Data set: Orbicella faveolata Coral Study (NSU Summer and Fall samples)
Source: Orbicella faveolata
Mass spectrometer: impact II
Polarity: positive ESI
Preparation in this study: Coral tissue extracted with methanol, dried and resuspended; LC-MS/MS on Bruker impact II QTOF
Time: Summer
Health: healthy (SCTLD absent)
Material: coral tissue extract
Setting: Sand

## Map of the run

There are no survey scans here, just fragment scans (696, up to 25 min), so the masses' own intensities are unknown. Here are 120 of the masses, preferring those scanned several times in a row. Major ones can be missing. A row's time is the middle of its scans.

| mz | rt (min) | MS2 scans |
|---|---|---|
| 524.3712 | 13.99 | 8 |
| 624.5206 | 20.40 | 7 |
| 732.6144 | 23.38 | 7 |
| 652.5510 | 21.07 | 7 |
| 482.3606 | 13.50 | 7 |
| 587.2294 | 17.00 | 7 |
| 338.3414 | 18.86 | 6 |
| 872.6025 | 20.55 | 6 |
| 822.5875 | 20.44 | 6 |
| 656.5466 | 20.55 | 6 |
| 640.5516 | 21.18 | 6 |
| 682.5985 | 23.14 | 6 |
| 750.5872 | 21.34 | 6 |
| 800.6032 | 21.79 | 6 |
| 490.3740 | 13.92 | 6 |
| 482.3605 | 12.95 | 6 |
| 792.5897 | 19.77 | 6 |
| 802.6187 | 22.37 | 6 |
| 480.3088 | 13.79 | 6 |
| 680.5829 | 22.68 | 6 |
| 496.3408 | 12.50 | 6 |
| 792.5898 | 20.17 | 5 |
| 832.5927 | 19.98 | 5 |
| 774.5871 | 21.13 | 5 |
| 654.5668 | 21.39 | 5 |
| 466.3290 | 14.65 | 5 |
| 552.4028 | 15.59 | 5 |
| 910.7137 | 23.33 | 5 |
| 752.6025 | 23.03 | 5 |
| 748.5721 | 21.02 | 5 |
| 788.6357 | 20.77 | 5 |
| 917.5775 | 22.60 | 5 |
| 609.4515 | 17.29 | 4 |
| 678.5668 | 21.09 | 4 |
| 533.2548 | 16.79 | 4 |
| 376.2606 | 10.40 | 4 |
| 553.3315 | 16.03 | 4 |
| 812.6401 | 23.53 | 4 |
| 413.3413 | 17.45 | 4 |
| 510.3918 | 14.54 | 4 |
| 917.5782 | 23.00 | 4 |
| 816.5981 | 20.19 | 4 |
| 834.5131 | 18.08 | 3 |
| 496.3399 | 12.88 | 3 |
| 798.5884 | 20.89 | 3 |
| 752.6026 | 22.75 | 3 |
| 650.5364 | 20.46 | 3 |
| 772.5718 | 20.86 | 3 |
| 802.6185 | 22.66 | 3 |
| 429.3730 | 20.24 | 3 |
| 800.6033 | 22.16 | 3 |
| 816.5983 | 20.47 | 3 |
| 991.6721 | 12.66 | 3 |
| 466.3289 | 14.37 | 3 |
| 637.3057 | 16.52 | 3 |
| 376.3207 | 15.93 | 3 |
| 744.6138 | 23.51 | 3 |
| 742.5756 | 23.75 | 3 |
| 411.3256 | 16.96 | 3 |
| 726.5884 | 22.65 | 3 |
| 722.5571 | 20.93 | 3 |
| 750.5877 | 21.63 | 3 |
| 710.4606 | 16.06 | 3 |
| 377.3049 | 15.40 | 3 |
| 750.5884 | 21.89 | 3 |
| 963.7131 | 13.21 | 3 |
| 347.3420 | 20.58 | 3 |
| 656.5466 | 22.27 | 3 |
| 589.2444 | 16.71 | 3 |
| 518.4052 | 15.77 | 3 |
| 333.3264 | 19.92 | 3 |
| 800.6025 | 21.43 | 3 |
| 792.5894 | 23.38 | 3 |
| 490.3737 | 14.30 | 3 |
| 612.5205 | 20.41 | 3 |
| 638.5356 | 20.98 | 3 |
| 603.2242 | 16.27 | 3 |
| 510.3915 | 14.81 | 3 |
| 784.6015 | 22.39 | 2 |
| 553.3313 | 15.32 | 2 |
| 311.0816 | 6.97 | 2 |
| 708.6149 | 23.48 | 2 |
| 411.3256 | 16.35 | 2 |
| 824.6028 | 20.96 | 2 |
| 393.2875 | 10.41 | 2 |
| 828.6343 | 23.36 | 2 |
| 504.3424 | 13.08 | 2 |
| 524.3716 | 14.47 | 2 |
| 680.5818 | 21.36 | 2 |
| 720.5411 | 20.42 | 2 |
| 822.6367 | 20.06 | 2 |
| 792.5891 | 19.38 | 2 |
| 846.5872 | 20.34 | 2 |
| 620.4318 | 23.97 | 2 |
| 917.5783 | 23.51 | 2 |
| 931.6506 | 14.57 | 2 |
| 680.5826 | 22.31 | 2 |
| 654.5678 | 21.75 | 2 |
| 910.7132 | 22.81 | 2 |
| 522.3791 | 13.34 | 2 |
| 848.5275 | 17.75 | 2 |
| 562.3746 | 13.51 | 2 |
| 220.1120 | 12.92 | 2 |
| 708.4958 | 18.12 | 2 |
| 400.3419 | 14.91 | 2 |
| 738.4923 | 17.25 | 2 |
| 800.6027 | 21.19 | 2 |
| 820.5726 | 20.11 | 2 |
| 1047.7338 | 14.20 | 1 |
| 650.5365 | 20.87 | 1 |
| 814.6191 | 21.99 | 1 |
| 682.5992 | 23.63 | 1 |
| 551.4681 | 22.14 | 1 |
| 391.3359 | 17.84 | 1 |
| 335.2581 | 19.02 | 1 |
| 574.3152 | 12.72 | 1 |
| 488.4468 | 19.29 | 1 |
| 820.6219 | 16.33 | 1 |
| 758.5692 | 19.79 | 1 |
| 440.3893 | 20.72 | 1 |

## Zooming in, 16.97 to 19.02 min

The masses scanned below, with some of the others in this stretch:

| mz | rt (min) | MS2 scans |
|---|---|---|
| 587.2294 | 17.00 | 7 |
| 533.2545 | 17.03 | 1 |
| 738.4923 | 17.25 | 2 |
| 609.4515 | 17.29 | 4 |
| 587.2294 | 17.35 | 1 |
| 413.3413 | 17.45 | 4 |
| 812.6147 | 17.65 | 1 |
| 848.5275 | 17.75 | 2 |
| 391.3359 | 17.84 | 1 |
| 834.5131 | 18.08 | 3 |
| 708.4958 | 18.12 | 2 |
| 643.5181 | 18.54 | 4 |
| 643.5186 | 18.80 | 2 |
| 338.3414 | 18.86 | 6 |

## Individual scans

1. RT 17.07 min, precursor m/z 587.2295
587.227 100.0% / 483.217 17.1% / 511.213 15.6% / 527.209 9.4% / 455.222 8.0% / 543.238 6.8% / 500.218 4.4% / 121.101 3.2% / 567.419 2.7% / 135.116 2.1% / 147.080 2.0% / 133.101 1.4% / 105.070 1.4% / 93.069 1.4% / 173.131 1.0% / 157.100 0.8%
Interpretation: Ion formula probably C35H31N4O5+. This scan alone may not settle the call. (p = 0.70).
Peak assignments:
- 93.069 C7H9+
- 105.070 C8H9+
- 121.101 C9H13+
- 133.101 C10H13+
- 135.116 C10H15+
- 147.080 C10H11O+
- 157.100 C12H13+
- 511.213 C33H27N4O2+ loss of C2H4O3
- 543.238 C34H31N4O3+ loss of CO2
- 587.227 C35H31N4O5+ precursor
Candidates for C35H30N4O5 [M+H]+, with the chance of each:
- C=CC1=C(C)c2cc3[nH]c(c(C=CC(=O)O)c3C)c3c4nc(cc5[nH]c(cc1n2)c(C)c5C=C)C(C)=C4C(=O)C3C(=O)OC 0.27
- none of these 0.73

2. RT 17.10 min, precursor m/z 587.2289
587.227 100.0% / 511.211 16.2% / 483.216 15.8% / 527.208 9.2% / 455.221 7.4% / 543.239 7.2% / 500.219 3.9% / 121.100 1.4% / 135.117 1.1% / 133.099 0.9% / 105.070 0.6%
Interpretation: Ion formula probably C35H31N4O5+. This scan alone may not settle the call. (p = 0.73).
Peak assignments:
- 121.100 C9H13+
- 135.117 C10H15+
- 511.211 C33H27N4O2+ loss of C2H4O3
- 527.208 C33H27N4O3+ loss of C2H4O2
- 543.239 C34H31N4O3+ loss of CO2
- 587.227 C35H31N4O5+ precursor
Candidates for C35H30N4O5 [M+H]+, with the chance of each:
- C=CC1=C(C)c2cc3[nH]c(c(C=CC(=O)O)c3C)c3c4nc(cc5[nH]c(cc1n2)c(C)c5C=C)C(C)=C4C(=O)C3C(=O)OC 0.27
- none of these 0.73

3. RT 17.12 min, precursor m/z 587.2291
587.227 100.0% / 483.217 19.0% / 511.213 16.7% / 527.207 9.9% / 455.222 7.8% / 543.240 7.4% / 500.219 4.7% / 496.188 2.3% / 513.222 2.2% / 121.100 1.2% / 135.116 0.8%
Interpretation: Ion formula probably C35H31N4O5+. This scan alone may not settle the call. (p = 0.73).
Peak assignments:
- 121.100 C9H13+
- 135.116 C10H15+
- 496.188 C29H26N3O5+ loss of C6H5N
- 511.213 C33H27N4O2+ loss of C2H4O3
- 527.207 C33H27N4O3+ loss of C2H4O2
- 543.240 C34H31N4O3+ loss of CO2
- 587.227 C35H31N4O5+ precursor
Candidates for C35H30N4O5 [M+H]+, with the chance of each:
- C=CC1=C(C)c2cc3[nH]c(c(C=CC(=O)O)c3C)c3c4nc(cc5[nH]c(cc1n2)c(C)c5C=C)C(C)=C4C(=O)C3C(=O)OC 0.27
- none of these 0.73

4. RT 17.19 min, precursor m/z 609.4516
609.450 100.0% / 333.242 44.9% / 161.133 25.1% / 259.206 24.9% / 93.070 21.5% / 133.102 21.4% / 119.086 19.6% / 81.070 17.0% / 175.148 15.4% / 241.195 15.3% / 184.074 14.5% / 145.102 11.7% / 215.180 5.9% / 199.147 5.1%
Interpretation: Candidate ion formulas, none certain: C39H61O5+, score 0.88. Top candidate: [M+H]+ of C39H60O5. Under C39H61O5+: peaks explained: 333.242 C21H33O3+, 259.206 C18H27O+, 241.195 C18H25+, 215.180 C16H23+, 199.147 C15H19+, 175.148 C13H19+, 161.133 C12H17+, 145.102 C11H13+, 133.102 C10H13+, 119.086 C9H11+, 93.070 C7H9+, 81.070 C6H9+.

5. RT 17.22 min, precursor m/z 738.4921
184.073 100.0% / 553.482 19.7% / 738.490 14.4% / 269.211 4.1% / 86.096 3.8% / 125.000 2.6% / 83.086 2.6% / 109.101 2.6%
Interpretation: Candidate ion formulas, none certain: C37H73NO11P+, score 0.45.

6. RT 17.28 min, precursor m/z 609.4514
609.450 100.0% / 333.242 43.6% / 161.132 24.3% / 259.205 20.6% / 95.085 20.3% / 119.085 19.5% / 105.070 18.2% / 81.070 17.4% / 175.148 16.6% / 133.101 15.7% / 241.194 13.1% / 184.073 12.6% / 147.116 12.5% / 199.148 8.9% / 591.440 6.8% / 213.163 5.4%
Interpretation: Ion formula probably C39H61O5+.
Peak assignments:
- 81.070 C6H9+
- 95.085 C7H11+
- 105.070 C8H9+
- 119.085 C9H11+
- 133.101 C10H13+
- 147.116 C11H15+
- 161.132 C12H17+
- 175.148 C13H19+
- 199.148 C15H19+
- 213.163 C16H21+
- 241.194 C18H25+
- 259.205 C18H27O+
- 333.242 C21H33O3+
- 591.440 C39H59O4+ loss of H2O
- 609.450 C39H61O5+ precursor

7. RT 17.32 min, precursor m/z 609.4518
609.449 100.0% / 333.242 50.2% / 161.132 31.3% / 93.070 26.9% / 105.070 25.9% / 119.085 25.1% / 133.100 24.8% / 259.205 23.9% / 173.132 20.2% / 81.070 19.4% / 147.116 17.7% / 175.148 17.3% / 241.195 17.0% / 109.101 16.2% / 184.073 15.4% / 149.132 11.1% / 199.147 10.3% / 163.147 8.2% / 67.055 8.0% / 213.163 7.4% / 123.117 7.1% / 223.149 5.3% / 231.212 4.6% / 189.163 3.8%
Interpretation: Candidate ion formulas, none certain: C39H61O5+, score 0.77. Top candidate: [M+H]+ of C39H60O5. Under C39H61O5+: peaks explained: 333.242 C21H33O3+, 259.205 C18H27O+, 241.195 C18H25+, 223.149 C17H19+, 213.163 C16H21+, 199.147 C15H19+, 189.163 C14H21+, 175.148 C13H19+, 173.132 C13H17+, 163.147 C12H19+, 161.132 C12H17+, 149.132 C11H17+, 147.116 C11H15+, 133.100 C10H13+, 123.117 C9H15+, 119.085 C9H11+, 109.101 C8H13+, 105.070 C8H9+, 93.070 C7H9+, 81.070 C6H9+, 67.055 C5H7+.

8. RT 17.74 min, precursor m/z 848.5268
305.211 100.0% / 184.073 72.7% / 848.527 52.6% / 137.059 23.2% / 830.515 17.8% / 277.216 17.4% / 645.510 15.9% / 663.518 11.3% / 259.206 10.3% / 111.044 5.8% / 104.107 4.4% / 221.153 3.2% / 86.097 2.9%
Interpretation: Neutral losses: H2O to 830.515. By mass alone: 111.044 C6H7O2+.

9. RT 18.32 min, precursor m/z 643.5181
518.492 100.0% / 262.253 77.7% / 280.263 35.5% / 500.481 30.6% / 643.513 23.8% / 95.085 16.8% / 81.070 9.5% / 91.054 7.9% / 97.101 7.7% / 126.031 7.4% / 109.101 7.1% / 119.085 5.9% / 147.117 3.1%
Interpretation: C36H72N2O5P+; most likely C36H71N2O5P as [M+H]+. No structure assigned. (p = 0.73).
Peak assignments:
- 81.070 C6H9+
- 91.054 C7H7+
- 95.085 C7H11+
- 97.101 C7H13+
- 109.101 C8H13+
- 119.085 C9H11+
- 126.031 C2H9NO3P+
- 262.253 C18H32N+
- 280.263 C18H34NO+
- 500.481 C34H62NO+
- 518.492 C34H64NO2+
- 643.513 C36H72N2O5P+ precursor
Candidates for C36H71N2O5P [M+H]+, with the chance of each:
- CCCCCCCCCC=CCCC=CC(O)C(COP(=O)(O)CCN)NC(=O)CCCCCCCCCCCCCCC 0.57
- none of these 0.43

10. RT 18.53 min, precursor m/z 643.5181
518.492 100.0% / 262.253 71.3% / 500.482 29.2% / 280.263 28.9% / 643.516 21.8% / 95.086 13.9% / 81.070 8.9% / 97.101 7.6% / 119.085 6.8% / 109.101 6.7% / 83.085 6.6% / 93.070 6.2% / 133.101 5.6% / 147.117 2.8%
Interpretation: C36H72N2O5P+; most likely C36H71N2O5P as [M+H]+. No structure assigned. (p = 0.73).
Peak assignments:
- 81.070 C6H9+
- 83.085 C6H11+
- 93.070 C7H9+
- 95.086 C7H11+
- 97.101 C7H13+
- 109.101 C8H13+
- 119.085 C9H11+
- 133.101 C10H13+
- 262.253 C18H32N+
- 280.263 C18H34NO+
- 500.482 C34H62NO+
- 518.492 C34H64NO2+
- 643.516 C36H72N2O5P+ precursor
Candidates for C36H71N2O5P [M+H]+, with the chance of each:
- CCCCCCCCCC=CCCC=CC(O)C(COP(=O)(O)CCN)NC(=O)CCCCCCCCCCCCCCC 0.57
- none of these 0.43

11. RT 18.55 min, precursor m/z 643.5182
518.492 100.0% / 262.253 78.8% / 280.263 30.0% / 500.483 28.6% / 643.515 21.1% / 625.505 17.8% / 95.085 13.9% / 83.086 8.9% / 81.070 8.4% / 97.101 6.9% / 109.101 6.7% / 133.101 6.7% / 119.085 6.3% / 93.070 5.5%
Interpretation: C36H72N2O5P+; most likely C36H71N2O5P as [M+H]+. No structure assigned. (p = 0.73).
Peak assignments:
- 81.070 C6H9+
- 83.086 C6H11+
- 93.070 C7H9+
- 95.085 C7H11+
- 97.101 C7H13+
- 109.101 C8H13+
- 119.085 C9H11+
- 133.101 C10H13+
- 262.253 C18H32N+
- 280.263 C18H34NO+
- 500.483 C34H62NO+
- 518.492 C34H64NO2+
- 625.505 C36H70N2O4P+ loss of H2O
- 643.515 C36H72N2O5P+ precursor
Candidates for C36H71N2O5P [M+H]+, with the chance of each:
- CCCCCCCCCC=CCCC=CC(O)C(COP(=O)(O)CCN)NC(=O)CCCCCCCCCCCCCCC 0.57
- none of these 0.43

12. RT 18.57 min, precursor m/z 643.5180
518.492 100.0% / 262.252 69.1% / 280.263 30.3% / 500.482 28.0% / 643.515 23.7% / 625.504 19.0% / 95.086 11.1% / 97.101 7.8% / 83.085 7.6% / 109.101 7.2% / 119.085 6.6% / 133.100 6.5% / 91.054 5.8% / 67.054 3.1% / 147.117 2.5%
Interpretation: C36H72N2O5P+; most likely C36H71N2O5P as [M+H]+. No structure assigned. (p = 0.73).
Peak assignments:
- 83.085 C6H11+
- 91.054 C7H7+
- 95.086 C7H11+
- 97.101 C7H13+
- 109.101 C8H13+
- 119.085 C9H11+
- 133.100 C10H13+
- 262.252 C18H32N+
- 280.263 C18H34NO+
- 500.482 C34H62NO+
- 518.492 C34H64NO2+
- 625.504 C36H70N2O4P+ loss of H2O
- 643.515 C36H72N2O5P+ precursor
Candidates for C36H71N2O5P [M+H]+, with the chance of each:
- CCCCCCCCCC=CCCC=CC(O)C(COP(=O)(O)CCN)NC(=O)CCCCCCCCCCCCCCC 0.57
- none of these 0.43

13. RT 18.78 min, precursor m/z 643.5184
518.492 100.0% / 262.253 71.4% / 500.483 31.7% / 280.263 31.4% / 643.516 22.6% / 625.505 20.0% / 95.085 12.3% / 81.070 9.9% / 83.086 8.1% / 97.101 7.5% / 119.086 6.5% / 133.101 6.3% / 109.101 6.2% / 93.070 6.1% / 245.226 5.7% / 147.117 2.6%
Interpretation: C36H72N2O5P+; most likely C36H71N2O5P as [M+H]+. No structure assigned. (p = 0.73).
Peak assignments:
- 81.070 C6H9+
- 83.086 C6H11+
- 93.070 C7H9+
- 95.085 C7H11+
- 97.101 C7H13+
- 109.101 C8H13+
- 119.086 C9H11+
- 133.101 C10H13+
- 245.226 C18H29+
- 262.253 C18H32N+
- 280.263 C18H34NO+
- 500.483 C34H62NO+
- 518.492 C34H64NO2+
- 625.505 C36H70N2O4P+ loss of H2O
- 643.516 C36H72N2O5P+ precursor
Candidates for C36H71N2O5P [M+H]+, with the chance of each:
- CCCCCCCCCC=CCCC=CC(O)C(COP(=O)(O)CCN)NC(=O)CCCCCCCCCCCCCCC 0.57
- none of these 0.43

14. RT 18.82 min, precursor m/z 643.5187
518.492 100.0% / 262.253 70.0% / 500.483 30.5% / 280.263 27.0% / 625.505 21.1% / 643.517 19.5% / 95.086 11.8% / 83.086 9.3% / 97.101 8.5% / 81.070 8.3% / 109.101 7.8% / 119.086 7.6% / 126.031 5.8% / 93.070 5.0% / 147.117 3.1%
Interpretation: C36H72N2O5P+; most likely C36H71N2O5P as [M+H]+. No structure assigned. (p = 0.73).
Peak assignments:
- 81.070 C6H9+
- 83.086 C6H11+
- 93.070 C7H9+
- 95.086 C7H11+
- 97.101 C7H13+
- 109.101 C8H13+
- 119.086 C9H11+
- 126.031 C2H9NO3P+
- 262.253 C18H32N+
- 280.263 C18H34NO+
- 500.483 C34H62NO+
- 518.492 C34H64NO2+
- 625.505 C36H70N2O4P+ loss of H2O
- 643.517 C36H72N2O5P+ precursor
Candidates for C36H71N2O5P [M+H]+, with the chance of each:
- CCCCCCCCCC=CCCC=CC(O)C(COP(=O)(O)CCN)NC(=O)CCCCCCCCCCCCCCC 0.57
- none of these 0.43

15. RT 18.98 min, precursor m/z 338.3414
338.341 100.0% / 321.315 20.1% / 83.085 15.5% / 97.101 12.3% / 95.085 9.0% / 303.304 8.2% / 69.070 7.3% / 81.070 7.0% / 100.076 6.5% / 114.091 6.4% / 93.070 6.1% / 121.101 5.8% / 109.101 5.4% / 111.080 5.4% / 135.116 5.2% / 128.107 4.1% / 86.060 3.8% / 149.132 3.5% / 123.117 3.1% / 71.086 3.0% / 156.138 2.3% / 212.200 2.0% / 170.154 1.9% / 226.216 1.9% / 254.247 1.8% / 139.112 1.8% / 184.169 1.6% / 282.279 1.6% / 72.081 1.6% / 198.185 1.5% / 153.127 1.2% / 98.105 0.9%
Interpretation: C22H44NO+; most likely C22H43NO as [M+H]+. No structure assigned. (p = 0.94). Likely class: Fatty Acyls.
Peak assignments:
- 69.070 C5H9+
- 71.086 C5H11+
- 72.081 C4H10N+
- 81.070 C6H9+
- 83.085 C6H11+
- 86.060 C4H8NO+
- 93.070 C7H9+
- 95.085 C7H11+
- 97.101 C7H13+
- 100.076 C5H10NO+
- 109.101 C8H13+
- 111.080 C7H11O+
- 114.091 C6H12NO+
- 121.101 C9H13+
- 123.117 C9H15+
- 128.107 C7H14NO+
- 135.116 C10H15+
- 139.112 C9H15O+
- 149.132 C11H17+
- 153.127 C10H17O+
- 156.138 C9H18NO+
- 170.154 C10H20NO+
- 184.169 C11H22NO+
- 198.185 C12H24NO+
- 212.200 C13H26NO+
- 226.216 C14H28NO+
- 254.247 C16H32NO+ loss of C6H12
- 282.279 C18H36NO+ loss of C4H8
- 303.304 C22H39+ loss of H2O + NH3
- 321.315 C22H41O+ loss of NH3
- 338.341 C22H44NO+ precursor

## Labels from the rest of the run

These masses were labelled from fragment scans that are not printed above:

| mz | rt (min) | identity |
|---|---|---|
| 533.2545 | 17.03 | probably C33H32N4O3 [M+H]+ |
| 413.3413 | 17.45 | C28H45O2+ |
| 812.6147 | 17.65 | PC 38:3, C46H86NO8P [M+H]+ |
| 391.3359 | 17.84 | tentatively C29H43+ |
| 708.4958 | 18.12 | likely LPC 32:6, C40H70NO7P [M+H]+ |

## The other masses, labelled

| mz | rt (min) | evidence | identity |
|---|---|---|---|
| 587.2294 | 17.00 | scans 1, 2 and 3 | tentatively C35H31N4O5+ |
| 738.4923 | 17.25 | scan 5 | unknown |
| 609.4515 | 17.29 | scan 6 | tentatively C39H61O5+ |
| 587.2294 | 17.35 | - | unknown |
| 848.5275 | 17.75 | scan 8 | unknown |
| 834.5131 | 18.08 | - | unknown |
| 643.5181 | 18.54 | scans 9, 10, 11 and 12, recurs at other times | probably C36H71N2O5P [M+H]+ (perhaps background, or a peak's tail) |
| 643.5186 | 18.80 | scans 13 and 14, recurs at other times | probably C36H71N2O5P [M+H]+ (perhaps background, or a peak's tail) |
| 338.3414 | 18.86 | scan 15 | probably C22H43NO [M+H]+ |